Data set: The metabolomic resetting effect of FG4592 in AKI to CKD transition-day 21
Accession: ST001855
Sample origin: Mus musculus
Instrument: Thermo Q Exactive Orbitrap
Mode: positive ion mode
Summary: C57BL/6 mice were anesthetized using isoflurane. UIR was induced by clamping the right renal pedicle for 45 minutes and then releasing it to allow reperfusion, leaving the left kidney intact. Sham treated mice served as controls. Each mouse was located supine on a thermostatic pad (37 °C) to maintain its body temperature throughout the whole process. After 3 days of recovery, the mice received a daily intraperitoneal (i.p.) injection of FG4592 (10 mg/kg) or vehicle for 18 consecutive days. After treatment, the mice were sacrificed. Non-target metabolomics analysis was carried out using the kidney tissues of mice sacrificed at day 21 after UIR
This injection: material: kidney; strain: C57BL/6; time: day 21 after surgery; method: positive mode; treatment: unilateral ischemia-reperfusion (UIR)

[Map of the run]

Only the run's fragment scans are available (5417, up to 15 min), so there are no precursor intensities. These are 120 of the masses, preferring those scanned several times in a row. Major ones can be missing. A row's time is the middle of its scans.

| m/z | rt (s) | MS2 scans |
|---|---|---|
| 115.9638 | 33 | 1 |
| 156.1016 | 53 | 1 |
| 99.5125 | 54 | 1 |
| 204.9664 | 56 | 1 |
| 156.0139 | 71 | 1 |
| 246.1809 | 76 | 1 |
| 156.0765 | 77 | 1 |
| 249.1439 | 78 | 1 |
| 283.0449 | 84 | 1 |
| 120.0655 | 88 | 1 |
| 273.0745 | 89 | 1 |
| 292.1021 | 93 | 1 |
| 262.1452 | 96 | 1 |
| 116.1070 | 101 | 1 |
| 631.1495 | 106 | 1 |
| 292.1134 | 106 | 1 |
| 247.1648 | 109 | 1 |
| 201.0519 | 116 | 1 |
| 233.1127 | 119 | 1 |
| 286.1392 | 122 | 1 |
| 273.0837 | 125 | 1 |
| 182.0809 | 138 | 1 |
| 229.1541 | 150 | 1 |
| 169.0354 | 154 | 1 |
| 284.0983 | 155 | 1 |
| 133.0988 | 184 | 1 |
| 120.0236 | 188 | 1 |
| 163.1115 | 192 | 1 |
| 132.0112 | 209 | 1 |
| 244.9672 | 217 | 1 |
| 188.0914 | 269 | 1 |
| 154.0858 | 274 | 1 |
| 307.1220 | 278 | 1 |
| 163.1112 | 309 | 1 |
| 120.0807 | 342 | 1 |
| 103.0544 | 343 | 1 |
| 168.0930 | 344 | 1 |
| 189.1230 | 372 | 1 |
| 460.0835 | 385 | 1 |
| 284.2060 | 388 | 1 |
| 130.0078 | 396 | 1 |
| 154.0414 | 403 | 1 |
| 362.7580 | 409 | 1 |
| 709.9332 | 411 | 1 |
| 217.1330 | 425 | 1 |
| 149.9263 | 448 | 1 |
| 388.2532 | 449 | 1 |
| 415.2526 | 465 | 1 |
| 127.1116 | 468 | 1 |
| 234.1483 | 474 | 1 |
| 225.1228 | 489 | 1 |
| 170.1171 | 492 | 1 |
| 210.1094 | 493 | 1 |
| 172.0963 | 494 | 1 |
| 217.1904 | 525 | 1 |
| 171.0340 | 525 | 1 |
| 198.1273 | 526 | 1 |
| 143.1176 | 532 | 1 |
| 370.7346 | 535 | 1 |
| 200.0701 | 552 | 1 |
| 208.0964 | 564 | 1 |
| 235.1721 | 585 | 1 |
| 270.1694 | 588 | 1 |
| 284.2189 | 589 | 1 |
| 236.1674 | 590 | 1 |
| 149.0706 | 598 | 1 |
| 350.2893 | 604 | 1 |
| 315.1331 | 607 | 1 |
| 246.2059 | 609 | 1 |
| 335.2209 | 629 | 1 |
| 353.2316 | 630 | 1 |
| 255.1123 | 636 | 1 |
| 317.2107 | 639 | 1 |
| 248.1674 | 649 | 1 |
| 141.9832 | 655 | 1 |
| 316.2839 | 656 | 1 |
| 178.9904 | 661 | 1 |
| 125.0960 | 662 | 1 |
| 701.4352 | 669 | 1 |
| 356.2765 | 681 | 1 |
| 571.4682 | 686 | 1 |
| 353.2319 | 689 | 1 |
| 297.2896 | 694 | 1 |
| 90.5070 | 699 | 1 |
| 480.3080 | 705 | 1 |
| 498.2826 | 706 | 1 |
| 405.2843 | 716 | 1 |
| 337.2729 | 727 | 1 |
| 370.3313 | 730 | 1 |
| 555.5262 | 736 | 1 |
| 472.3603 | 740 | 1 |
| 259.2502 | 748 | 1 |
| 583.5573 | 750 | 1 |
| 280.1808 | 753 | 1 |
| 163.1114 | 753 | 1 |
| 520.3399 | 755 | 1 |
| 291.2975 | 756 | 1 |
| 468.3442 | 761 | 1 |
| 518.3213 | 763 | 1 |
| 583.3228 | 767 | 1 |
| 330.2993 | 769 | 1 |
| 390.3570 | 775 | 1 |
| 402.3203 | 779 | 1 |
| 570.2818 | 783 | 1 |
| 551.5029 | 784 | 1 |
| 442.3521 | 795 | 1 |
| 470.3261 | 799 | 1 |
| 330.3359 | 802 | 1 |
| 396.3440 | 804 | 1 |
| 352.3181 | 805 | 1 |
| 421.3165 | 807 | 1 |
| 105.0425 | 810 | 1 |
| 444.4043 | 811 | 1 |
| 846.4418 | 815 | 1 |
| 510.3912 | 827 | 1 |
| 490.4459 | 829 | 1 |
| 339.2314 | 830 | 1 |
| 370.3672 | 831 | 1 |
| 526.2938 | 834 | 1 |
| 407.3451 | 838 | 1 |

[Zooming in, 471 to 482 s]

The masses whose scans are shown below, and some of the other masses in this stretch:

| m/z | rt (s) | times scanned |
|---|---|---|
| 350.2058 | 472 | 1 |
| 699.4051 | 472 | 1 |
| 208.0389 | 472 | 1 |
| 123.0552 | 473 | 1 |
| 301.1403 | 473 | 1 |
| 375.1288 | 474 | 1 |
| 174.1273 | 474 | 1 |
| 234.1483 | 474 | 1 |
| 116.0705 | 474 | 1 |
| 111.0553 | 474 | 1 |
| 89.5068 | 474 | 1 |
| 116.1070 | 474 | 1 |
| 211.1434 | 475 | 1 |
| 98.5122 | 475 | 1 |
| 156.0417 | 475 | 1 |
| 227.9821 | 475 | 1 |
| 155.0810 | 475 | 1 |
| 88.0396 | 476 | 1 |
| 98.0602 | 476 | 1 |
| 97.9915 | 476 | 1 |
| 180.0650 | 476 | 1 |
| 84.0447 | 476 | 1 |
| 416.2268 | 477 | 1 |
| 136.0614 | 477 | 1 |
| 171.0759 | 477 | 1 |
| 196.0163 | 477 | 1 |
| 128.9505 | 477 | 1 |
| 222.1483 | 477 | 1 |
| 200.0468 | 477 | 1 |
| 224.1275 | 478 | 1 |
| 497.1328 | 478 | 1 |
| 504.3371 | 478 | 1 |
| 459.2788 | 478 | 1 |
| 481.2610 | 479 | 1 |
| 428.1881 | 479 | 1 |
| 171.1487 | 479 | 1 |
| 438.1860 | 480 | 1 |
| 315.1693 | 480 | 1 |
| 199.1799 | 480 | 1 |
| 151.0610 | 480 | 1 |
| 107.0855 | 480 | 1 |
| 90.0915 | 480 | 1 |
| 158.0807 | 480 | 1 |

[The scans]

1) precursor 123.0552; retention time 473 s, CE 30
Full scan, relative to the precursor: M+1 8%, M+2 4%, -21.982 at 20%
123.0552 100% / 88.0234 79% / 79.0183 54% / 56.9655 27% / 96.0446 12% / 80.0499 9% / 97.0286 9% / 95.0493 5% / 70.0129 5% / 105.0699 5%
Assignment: Likely formula C6H6N2O ([M+H]+, ion C6H7N2O+).

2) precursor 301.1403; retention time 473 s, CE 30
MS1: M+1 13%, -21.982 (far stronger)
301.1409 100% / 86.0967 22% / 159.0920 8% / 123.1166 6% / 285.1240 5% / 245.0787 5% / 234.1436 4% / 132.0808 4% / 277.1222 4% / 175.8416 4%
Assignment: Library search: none. No formula scored well. Neutral losses: C4H8 to 245.0787. By mass alone: 132.0808 C9H10N+, 123.1166 C9H15+, 86.0967 C5H12N+.

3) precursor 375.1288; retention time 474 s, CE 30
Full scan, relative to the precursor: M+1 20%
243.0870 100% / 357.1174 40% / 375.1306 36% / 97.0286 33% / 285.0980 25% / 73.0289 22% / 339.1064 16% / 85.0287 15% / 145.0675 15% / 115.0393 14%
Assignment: Likely formula C17H18N4O6 ([M+H]+, ion C17H19N4O6+). Estimated probability 0.74. Likely class: Pteridines and derivatives.
Assigned peaks:
  375.1306 = C17H19N4O6+ precursor
  285.0980 = C14H13N4O3+ loss of C3H6O3
  243.0870 = C11H15O6+
  115.0393 = C5H7O3+
  97.0286 = C5H5O2+
  85.0287 = C4H5O2+
  73.0289 = C3H5O2+
Possible structures for C17H18N4O6 [M+H]+ (probability):
  Vitamin B2 aldehyde, Cc1cc2nc3c(=O)[nH]c(=O)nc-3n(CC(O)C(O)C(O)C=O)c2cc1C, p=0.23
  Cc1cc2nc3c(=O)[nH]c(=O)nc-3n(CC3OC(O)C(O)C3O)c2cc1C, p=0.13
  something else, p=0.64

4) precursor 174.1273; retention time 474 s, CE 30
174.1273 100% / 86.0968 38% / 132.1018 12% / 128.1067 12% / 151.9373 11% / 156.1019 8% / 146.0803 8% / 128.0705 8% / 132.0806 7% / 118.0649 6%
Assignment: Best ion formula, uncertain: C12H16N+. The spectrum may be mixed.

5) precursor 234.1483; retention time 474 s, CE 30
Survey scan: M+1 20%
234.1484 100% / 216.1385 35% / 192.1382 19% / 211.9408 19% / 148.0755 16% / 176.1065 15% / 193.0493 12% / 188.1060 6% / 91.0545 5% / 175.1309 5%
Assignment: The ion is C14H20NO2+. Estimated probability 0.94.
Assigned peaks:
  234.1484 = C14H20NO2+ precursor
  216.1385 = C14H18NO+ loss of H2O
  192.1382 = C12H18NO+ loss of C2H2O
  176.1065 = C11H14NO+ loss of C3H6O
  148.0755 = C9H10NO+ loss of C5H10O
  91.0545 = C7H7+

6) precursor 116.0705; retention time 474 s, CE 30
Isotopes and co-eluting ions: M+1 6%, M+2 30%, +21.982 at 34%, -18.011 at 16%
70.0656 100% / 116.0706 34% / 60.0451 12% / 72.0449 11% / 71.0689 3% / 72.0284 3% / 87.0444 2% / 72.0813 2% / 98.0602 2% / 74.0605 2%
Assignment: Likely Proline, O=C(O)C1CCCN1 (C5H9NO2, [M+H]+). Estimated probability 0.80. Likely class: Carboxylic acids and derivatives.
Assigned peaks:
  116.0706 = C5H10NO2+ precursor
  72.0449 = C3H6NO+ loss of C2H4O
  70.0656 = C4H8N+ pyrrolinium (proline/pyrrolidine immonium)
  60.0451 = C2H6NO+ loss of C3H4O
Possible structures for C5H9NO2 [M+H]+ (probability):
  Proline, O=C(O)C1CCCN1, p=0.80
  something else, p=0.20

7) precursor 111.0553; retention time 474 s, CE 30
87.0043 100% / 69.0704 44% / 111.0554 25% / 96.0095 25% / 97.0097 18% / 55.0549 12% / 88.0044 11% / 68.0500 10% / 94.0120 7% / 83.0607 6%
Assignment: Best ion formula, uncertain: C5H7N2O+. This spectrum alone may not be enough to confirm it. Some main peaks are unassigned, so the spectrum may be mixed. The spectrum may be mixed.

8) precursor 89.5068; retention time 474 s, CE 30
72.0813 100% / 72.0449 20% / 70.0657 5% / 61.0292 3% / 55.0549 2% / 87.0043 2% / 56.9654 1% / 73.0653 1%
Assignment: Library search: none. No formula scored well. The spectrum may be mixed.

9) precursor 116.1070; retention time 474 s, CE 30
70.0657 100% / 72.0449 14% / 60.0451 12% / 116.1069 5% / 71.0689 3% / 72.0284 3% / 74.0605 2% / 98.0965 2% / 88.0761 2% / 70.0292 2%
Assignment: The ion is C6H14NO+. Estimated probability 0.99.
Assigned peaks:
  116.1069 = C6H14NO+ precursor
  72.0449 = C3H6NO+ loss of C3H8
  70.0657 = C4H8N+ loss of C2H6O
  60.0451 = C2H6NO+ loss of C4H8

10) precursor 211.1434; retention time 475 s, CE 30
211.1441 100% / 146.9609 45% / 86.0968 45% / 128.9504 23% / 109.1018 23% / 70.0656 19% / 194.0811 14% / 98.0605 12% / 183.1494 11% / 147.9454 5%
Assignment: Likely formula C11H18N2O2 ([M+H]+, ion C11H19N2O2+). Estimated probability 0.94. Likely class: Carboxylic acids and derivatives. The spectrum may be mixed.
Assigned peaks:
  211.1441 = C11H19N2O2+ precursor
  183.1494 = C10H19N2O+ loss of CO
  109.1018 = C8H13+
  98.0605 = C5H8NO+
  86.0968 = C5H12N+
  70.0656 = C4H8N+
Possible structures for C11H18N2O2 [M+H]+ (probability):
  Cyclo(proline-leucine), CC(C)CC1NC(=O)C2CCCN2C1=O, p=0.10
  something else, p=0.90

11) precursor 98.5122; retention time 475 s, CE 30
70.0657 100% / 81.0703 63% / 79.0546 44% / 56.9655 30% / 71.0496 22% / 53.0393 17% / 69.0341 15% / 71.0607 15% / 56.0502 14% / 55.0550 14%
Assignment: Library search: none. No formula scored well. The spectrum may be mixed.

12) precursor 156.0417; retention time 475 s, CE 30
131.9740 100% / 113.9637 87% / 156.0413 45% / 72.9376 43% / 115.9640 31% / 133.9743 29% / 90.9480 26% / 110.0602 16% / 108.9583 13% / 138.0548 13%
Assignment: Best ion formula, uncertain: C8H7NNaO+. This ion alone may not settle the call. Some main peaks are unassigned, so the spectrum may be mixed. The spectrum may be mixed.

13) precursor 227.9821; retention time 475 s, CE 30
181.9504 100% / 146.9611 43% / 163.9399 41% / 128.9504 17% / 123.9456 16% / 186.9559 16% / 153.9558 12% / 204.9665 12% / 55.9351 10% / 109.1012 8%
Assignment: Reads as inorganic or metal-containing ion. Estimated probability 0.80.

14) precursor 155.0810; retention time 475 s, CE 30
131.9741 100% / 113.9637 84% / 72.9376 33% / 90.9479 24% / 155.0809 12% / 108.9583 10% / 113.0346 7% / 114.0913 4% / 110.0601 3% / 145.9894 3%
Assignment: The ion is C7H11N2O2+. Some main peaks are unassigned, so the spectrum may be mixed. The spectrum may be mixed.

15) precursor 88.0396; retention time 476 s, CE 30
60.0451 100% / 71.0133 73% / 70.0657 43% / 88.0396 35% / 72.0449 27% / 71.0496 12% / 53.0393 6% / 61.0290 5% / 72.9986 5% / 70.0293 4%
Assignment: Likely formula C3H5NO2 ([M+H]+, ion C3H6NO2+). Estimated probability 0.84. The spectrum may be mixed.
Assigned peaks:
  88.0396 = C3H6NO2+ precursor
  71.0133 = C3H3O2+ loss of NH3
  70.0293 = C3H4NO+ loss of H2O
  61.0290 = C2H5O2+ loss of HCN
  60.0451 = C2H6NO+ loss of CO
Possible structures for C3H5NO2 [M+H]+ (probability):
  Dehydroalanine, C=C(N)C(=O)O, p=0.13
  2-Oxazolidinone, O=C1NCCO1, p=0.13
  Pyruvamide, CC(=O)C(N)=O, p=0.12
  2-iminiopropanoate, CC(=N)C(=O)O, p=0.06
  3-hydroxy-3-methylaziridin-2-one, CC1(O)NC1=O, p=0.03
  something else, p=0.53

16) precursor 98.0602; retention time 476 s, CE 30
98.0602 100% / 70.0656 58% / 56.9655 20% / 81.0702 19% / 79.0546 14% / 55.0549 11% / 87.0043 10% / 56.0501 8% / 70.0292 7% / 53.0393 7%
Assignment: Best ion formula, uncertain: C5H8NO+. Estimated probability 0.66. The spectrum may be mixed.
Assigned peaks:
  98.0602 = C5H8NO+ precursor
  70.0656 = C4H8N+ loss of CO
  70.0292 = C3H4NO+ loss of C2H4
  56.0501 = C3H6N+ loss of C2H2O
  55.0549 = C4H7+ loss of HNCO
  53.0393 = C4H5+ loss of CH3NO

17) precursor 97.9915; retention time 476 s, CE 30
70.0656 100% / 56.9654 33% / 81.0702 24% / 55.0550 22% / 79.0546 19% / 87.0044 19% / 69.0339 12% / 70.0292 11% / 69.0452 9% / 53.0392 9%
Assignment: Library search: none. No formula scored well. The spectrum may be mixed.

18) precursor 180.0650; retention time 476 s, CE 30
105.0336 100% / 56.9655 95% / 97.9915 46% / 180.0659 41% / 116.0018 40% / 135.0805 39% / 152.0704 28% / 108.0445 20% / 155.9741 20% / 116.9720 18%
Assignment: Likely formula C9H9NO3 ([M+H]+, ion C9H10NO3+). The spectrum may be mixed.

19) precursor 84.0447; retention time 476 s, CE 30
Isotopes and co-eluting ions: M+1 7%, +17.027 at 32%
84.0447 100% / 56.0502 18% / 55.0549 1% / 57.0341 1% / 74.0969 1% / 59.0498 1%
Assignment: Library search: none. Tentative formulas, best first: C4H6NO+ 0.24. Neutral losses: CO to 56.0502. By mass alone: 56.0502 C3H6N+.

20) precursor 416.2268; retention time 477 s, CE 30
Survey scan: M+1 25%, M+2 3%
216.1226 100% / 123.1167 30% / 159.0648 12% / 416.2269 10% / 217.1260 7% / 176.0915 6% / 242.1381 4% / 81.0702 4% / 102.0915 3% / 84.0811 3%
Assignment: Likely formula C20H33NO8 ([M+H]+, ion C20H34NO8+). Estimated probability 0.81.
Assigned peaks:
  416.2269 = C20H34NO8+ precursor
  216.1226 = C10H18NO4+
  176.0915 = C7H14NO4+
  159.0648 = C7H11O4+
  123.1167 = C9H15+
  81.0702 = C6H9+
Possible structures for C20H33NO8 [M+H]+ (probability):
  COC(=O)CCC(=O)OCCN1C(C)(C)CC(OC(=O)CCC(=O)O)CC1(C)C (in silico), p=0.13
  something else, p=0.87

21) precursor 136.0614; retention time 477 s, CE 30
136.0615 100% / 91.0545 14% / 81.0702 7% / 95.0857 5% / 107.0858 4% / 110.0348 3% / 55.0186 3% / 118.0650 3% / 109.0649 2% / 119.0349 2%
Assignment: Best ion formula, uncertain: C5H6N5+. The spectrum may be mixed.

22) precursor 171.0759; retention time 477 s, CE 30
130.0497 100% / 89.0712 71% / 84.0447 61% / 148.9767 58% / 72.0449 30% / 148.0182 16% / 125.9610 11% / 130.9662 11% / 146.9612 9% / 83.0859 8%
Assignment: [M+H-H2O]+ of C7H12N2O4; best candidate, uncertain: Aceglutamide, CC(=O)NC(CCC(N)=O)C(=O)O. Estimated probability 0.55. The spectrum may be mixed.
Assigned peaks:
  130.0497 = C5H8NO3+ loss of C2H3N
  89.0712 = C3H9N2O+ loss of C4H2O2
  84.0447 = C4H6NO+ loss of C3H5NO2
  83.0859 = C6H11+ loss of CN2O3
  72.0449 = C3H6NO+ loss of C4H5NO2
Possible structures for C7H12N2O4 [M+H-H2O]+ (probability):
  Aceglutamide, CC(=O)NC(CCC(N)=O)C(=O)O, p=0.55
  something else, p=0.45

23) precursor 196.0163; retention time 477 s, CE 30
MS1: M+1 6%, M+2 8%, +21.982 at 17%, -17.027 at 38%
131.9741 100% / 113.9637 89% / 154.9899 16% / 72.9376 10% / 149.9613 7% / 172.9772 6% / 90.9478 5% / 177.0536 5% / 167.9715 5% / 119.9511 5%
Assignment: Reads as inorganic or metal-containing ion. Estimated probability 0.80.

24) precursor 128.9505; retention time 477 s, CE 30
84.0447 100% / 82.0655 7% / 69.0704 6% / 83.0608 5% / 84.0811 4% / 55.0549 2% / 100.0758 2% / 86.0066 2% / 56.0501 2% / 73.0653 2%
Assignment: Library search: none. No formula scored well. The spectrum may be mixed.

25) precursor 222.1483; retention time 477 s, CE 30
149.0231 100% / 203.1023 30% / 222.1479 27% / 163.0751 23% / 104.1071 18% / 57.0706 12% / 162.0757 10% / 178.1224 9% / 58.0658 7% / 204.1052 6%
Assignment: Best ion formula, uncertain: C13H20NO2+. Some main peaks are unassigned, so the spectrum may be mixed. The spectrum may be mixed.

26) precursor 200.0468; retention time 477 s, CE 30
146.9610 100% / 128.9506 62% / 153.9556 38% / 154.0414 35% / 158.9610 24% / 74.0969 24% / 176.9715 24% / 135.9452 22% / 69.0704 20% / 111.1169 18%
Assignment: Likely formula C9H10ClNO2 ([M+H]+, ion C9H11ClNO2+). Some main peaks are unassigned, so the spectrum may be mixed. The spectrum may be mixed.

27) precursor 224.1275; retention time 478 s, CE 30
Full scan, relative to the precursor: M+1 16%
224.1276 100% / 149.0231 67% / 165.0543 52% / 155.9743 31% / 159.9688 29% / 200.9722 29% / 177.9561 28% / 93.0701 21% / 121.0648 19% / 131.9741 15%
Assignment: Best ion formula, uncertain: C12H18NO3+. Some main peaks are unassigned, so the spectrum may be mixed.

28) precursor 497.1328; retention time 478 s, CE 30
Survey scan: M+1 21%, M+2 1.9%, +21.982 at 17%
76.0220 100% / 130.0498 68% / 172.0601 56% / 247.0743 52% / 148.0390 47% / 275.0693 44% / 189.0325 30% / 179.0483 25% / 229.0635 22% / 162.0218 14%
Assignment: Likely formula C20H24N4O9S ([M+H]+, ion C20H25N4O9S+). Estimated probability 0.79. Likely class: Carboxylic acids and derivatives.
Assigned peaks:
  275.0693 = C10H15N2O5S+
  179.0483 = C5H11N2O3S+
  172.0601 = C7H10NO4+
  162.0218 = C5H8NO3S+
  148.0390 = C8H6NO2+
  130.0498 = C5H8NO3+
  76.0220 = C2H6NS+
Possible structures for C20H24N4O9S [M+H]+ (probability):
  CC(=O)NC(CCC(=O)NC(CSC(=O)c1ccccc1NC=O)C(=O)NCC(=O)O)C(=O)O (in silico), p=0.10
  something else, p=0.90

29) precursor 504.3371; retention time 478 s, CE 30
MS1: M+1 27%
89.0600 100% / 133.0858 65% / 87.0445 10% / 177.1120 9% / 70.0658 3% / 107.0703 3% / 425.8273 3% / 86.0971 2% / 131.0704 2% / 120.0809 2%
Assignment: [M+NH4]+ of C22H46O11; best candidate, uncertain: CCOCCOCCOCCOCCOCCOCCOCCOCCOCCOCCO. Estimated probability 0.62. Likely class: Organooxygen compounds.
Assigned peaks:
  177.1120 = C8H17O4+
  133.0858 = C6H13O3+
  89.0600 = C4H9O2+
  87.0445 = C4H7O2+
Possible structures for C22H46O11 [M+NH4]+ (probability):
  CCOCCOCCOCCOCCOCCOCCOCCOCCOCCOCCO, p=0.62
  OCCOCCOCCOCCOCCCCOCCOCCOCCOCCOCCO, p=0.03
  something else, p=0.35

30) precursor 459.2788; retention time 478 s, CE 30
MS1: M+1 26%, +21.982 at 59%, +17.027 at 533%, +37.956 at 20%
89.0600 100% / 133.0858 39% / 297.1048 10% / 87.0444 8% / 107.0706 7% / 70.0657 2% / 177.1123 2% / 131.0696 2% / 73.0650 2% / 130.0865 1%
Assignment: Best structure, with high confidence: decaethylene glycol, OCCOCCOCCOCCOCCOCCOCCOCCOCCOCCO (C20H42O11, [M+H]+). Estimated probability 0.90. Likely class: Organooxygen compounds.
Assigned peaks:
  133.0858 = C6H13O3+ (piece *CCOCCOCCO)
  107.0706 = C4H11O3+ (piece *OCCOCCO)
  89.0600 = C4H9O2+ (piece *CCOCCO)
  87.0444 = C4H7O2+
Possible structures for C20H42O11 [M+H]+ (probability):
  decaethylene glycol, OCCOCCOCCOCCOCCOCCOCCOCCOCCOCCO, p=0.90
  something else, p=0.10

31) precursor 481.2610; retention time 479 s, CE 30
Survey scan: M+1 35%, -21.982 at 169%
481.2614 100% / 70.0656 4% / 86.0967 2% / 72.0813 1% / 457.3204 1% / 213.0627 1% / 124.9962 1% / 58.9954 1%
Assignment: Appears at about the same time as scan 30, and the two masses fit one molecule, C20H42O11, as [M+H]+ there and [M+Na]+ here. Going by this scan only: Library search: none. No formula scored well. By mass alone: 86.0967 C5H12N+, 72.0813 C4H10N+, 70.0656 C4H8N+.

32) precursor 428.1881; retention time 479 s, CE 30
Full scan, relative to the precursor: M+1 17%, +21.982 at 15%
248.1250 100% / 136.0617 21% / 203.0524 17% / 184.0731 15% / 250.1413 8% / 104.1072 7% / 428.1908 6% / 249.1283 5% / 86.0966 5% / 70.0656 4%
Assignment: Likely formula C18H31NO9 ([M+Na]+, ion C18H31NNaO9+). Estimated probability 0.88.
Assigned peaks:
  428.1908 = C18H31NNaO9+ precursor
  250.1413 = C12H21NNaO3+
  203.0524 = C6H12NaO6+
  104.1072 = C5H14NO+
  86.0966 = C5H12N+
  70.0656 = C4H8N+

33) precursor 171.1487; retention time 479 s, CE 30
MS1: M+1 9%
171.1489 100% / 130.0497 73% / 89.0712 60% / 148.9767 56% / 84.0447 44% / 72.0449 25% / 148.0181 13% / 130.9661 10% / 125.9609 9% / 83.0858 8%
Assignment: Best ion formula, uncertain: C9H19N2O+.

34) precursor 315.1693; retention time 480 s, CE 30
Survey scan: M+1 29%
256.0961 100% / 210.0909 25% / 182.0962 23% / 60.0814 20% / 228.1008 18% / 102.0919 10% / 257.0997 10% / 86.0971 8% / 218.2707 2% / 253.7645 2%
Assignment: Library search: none. No formula scored well. Neutral losses: C3H9N to 256.0961. By mass alone: 102.0919 C5H12NO+, 86.0971 C5H12N+, 60.0814 C3H10N+.

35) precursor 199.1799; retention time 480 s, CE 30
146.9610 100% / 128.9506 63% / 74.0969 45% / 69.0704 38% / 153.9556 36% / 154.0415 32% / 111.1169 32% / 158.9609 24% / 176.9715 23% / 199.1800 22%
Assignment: Best ion formula, uncertain: C11H23N2O+. This scan alone may not settle the call. Some main peaks are unassigned, so the spectrum may be mixed. The spectrum may be mixed.

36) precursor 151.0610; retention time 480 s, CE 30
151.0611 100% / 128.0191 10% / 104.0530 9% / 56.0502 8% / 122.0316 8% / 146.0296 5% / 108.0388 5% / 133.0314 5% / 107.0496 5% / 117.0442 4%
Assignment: Best ion formula, uncertain: C6H7N4O+. This spectrum alone may not be enough to confirm it. The spectrum may be mixed.

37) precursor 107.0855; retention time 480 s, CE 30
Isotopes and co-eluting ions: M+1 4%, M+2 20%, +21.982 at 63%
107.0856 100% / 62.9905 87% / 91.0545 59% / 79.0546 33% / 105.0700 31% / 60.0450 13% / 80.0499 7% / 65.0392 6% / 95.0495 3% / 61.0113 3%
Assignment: The ion is C8H11+.

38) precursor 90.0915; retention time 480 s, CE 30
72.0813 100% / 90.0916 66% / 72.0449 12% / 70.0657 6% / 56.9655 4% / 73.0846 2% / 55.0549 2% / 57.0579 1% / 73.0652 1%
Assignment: [M+H]+ of C4H11NO; a weak lead is Dimethylethanolamine, CN(C)CCO or something close to it. Estimated probability 0.50. Likely class: Organonitrogen compounds. The spectrum may be mixed.
Assigned peaks:
  90.0916 = C4H12NO+ precursor
  72.0813 = C4H10N+ loss of H2O
Possible structures for C4H11NO [M+H]+ (probability):
  Dimethylethanolamine, CN(C)CCO, p=0.47
  something else, p=0.53

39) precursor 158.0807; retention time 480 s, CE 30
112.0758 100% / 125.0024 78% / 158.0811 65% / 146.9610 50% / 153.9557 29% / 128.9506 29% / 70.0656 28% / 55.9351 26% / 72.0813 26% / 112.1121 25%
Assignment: Likely N-acetylproline, CC(=O)N1CCCC1C(=O)O (C7H11NO3, [M+H]+). The spectrum may be mixed.

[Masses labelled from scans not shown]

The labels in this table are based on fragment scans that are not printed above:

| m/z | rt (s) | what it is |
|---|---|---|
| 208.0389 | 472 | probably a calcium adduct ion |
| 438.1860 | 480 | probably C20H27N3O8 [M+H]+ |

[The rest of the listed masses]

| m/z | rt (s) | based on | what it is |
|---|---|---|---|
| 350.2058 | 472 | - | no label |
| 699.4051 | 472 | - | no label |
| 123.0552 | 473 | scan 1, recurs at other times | probably C6H6N2O [M+H]+ (perhaps background, or a peak's tail) |
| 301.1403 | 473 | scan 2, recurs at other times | no label (perhaps background, or a peak's tail) |
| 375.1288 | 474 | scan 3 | probably C17H18N4O6 [M+H]+ |
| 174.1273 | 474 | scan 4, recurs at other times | tentatively C12H16N+ (the spectrum may be mixed) (perhaps background, or a peak's tail) |
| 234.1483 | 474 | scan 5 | C14H20NO2+ |
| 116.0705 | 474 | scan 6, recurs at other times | likely Proline, C5H9NO2 [M+H]+ (perhaps background, or a peak's tail) |
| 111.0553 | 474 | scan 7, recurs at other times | tentatively C5H7N2O+ (the spectrum may be mixed) (perhaps background, or a peak's tail) |
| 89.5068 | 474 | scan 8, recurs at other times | no label (perhaps background, or a peak's tail) |
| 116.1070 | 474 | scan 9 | C6H14NO+ |
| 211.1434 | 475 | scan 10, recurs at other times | probably C11H18N2O2 [M+H]+ (the spectrum may be mixed) (perhaps background, or a peak's tail) |
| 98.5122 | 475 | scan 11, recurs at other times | no label (perhaps background, or a peak's tail) |
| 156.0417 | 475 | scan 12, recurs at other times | tentatively C8H7NNaO+ (the spectrum may be mixed) (perhaps background, or a peak's tail) |
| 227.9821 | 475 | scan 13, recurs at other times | probably an inorganic or metal-containing ion (perhaps background, or a peak's tail) |
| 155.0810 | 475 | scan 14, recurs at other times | probably C7H11N2O2+ (the spectrum may be mixed) (perhaps background, or a peak's tail) |
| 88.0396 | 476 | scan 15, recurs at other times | probably C3H5NO2 [M+H]+ (the spectrum may be mixed) (perhaps background, or a peak's tail) |
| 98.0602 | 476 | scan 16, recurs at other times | tentatively C5H8NO+ (the spectrum may be mixed) (perhaps background, or a peak's tail) |
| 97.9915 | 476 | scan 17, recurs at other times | no label (perhaps background, or a peak's tail) |
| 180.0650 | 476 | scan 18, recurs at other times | probably C9H9NO3 [M+H]+ (the spectrum may be mixed) (perhaps background, or a peak's tail) |
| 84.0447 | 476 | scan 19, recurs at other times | no label (perhaps background, or a peak's tail) |
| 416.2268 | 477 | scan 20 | probably C20H33NO8 [M+H]+ |
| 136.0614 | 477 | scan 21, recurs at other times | tentatively C5H6N5+ (the spectrum may be mixed) (perhaps background, or a peak's tail) |
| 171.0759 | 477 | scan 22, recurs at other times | tentatively Aceglutamide, C7H12N2O4 [M+H-H2O]+ (the spectrum may be mixed) (perhaps background, or a peak's tail) |
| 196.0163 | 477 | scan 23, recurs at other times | probably an inorganic or metal-containing ion (perhaps background, or a peak's tail) |
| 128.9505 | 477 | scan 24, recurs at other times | no label (perhaps background, or a peak's tail) |
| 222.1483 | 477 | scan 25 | tentatively C13H20NO2+ (the spectrum may be mixed) |
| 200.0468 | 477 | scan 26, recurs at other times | probably C9H10ClNO2 [M+H]+ (the spectrum may be mixed) (perhaps background, or a peak's tail) |
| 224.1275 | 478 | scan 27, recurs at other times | tentatively C12H18NO3+ (the spectrum may be mixed) (perhaps background, or a peak's tail) |
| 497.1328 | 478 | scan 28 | probably C20H24N4O9S [M+H]+ |
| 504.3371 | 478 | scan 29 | tentatively CCOCCOCCOCCOCCOCCOCCOCCOCCOCCOCCO, C22H46O11 [M+NH4]+, usually a lab contaminant |
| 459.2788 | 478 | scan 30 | decaethylene glycol, C20H42O11 [M+H]+, usually a lab contaminant |
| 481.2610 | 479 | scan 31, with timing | probably [M+Na]+ of the molecule that gives 459.2788 (decaethylene glycol), usually a lab contaminant |
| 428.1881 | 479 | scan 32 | probably C18H31NO9 [M+Na]+ |
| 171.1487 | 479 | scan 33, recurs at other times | tentatively C9H19N2O+ (perhaps background, or a peak's tail) |
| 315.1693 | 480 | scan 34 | no label |
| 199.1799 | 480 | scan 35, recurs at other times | tentatively C11H23N2O+ (the spectrum may be mixed) (perhaps background, or a peak's tail) |
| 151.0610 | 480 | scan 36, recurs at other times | tentatively C6H7N4O+ (the spectrum may be mixed) (perhaps background, or a peak's tail) |
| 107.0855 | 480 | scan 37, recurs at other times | probably C8H11+ (perhaps background, or a peak's tail) |
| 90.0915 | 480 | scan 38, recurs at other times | tentatively Dimethylethanolamine or an isomer, C4H11NO [M+H]+ (the spectrum may be mixed) (perhaps background, or a peak's tail) |
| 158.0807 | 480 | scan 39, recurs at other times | likely N-acetylproline, C7H11NO3 [M+H]+ (the spectrum may be mixed) (perhaps background, or a peak's tail) |

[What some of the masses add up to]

- At 478 s, 2 masses probably come from one molecule, decaethylene glycol (C20H42O11), usually a lab contaminant: 459.2788 [M+H]+ and 481.2610 [M+Na]+.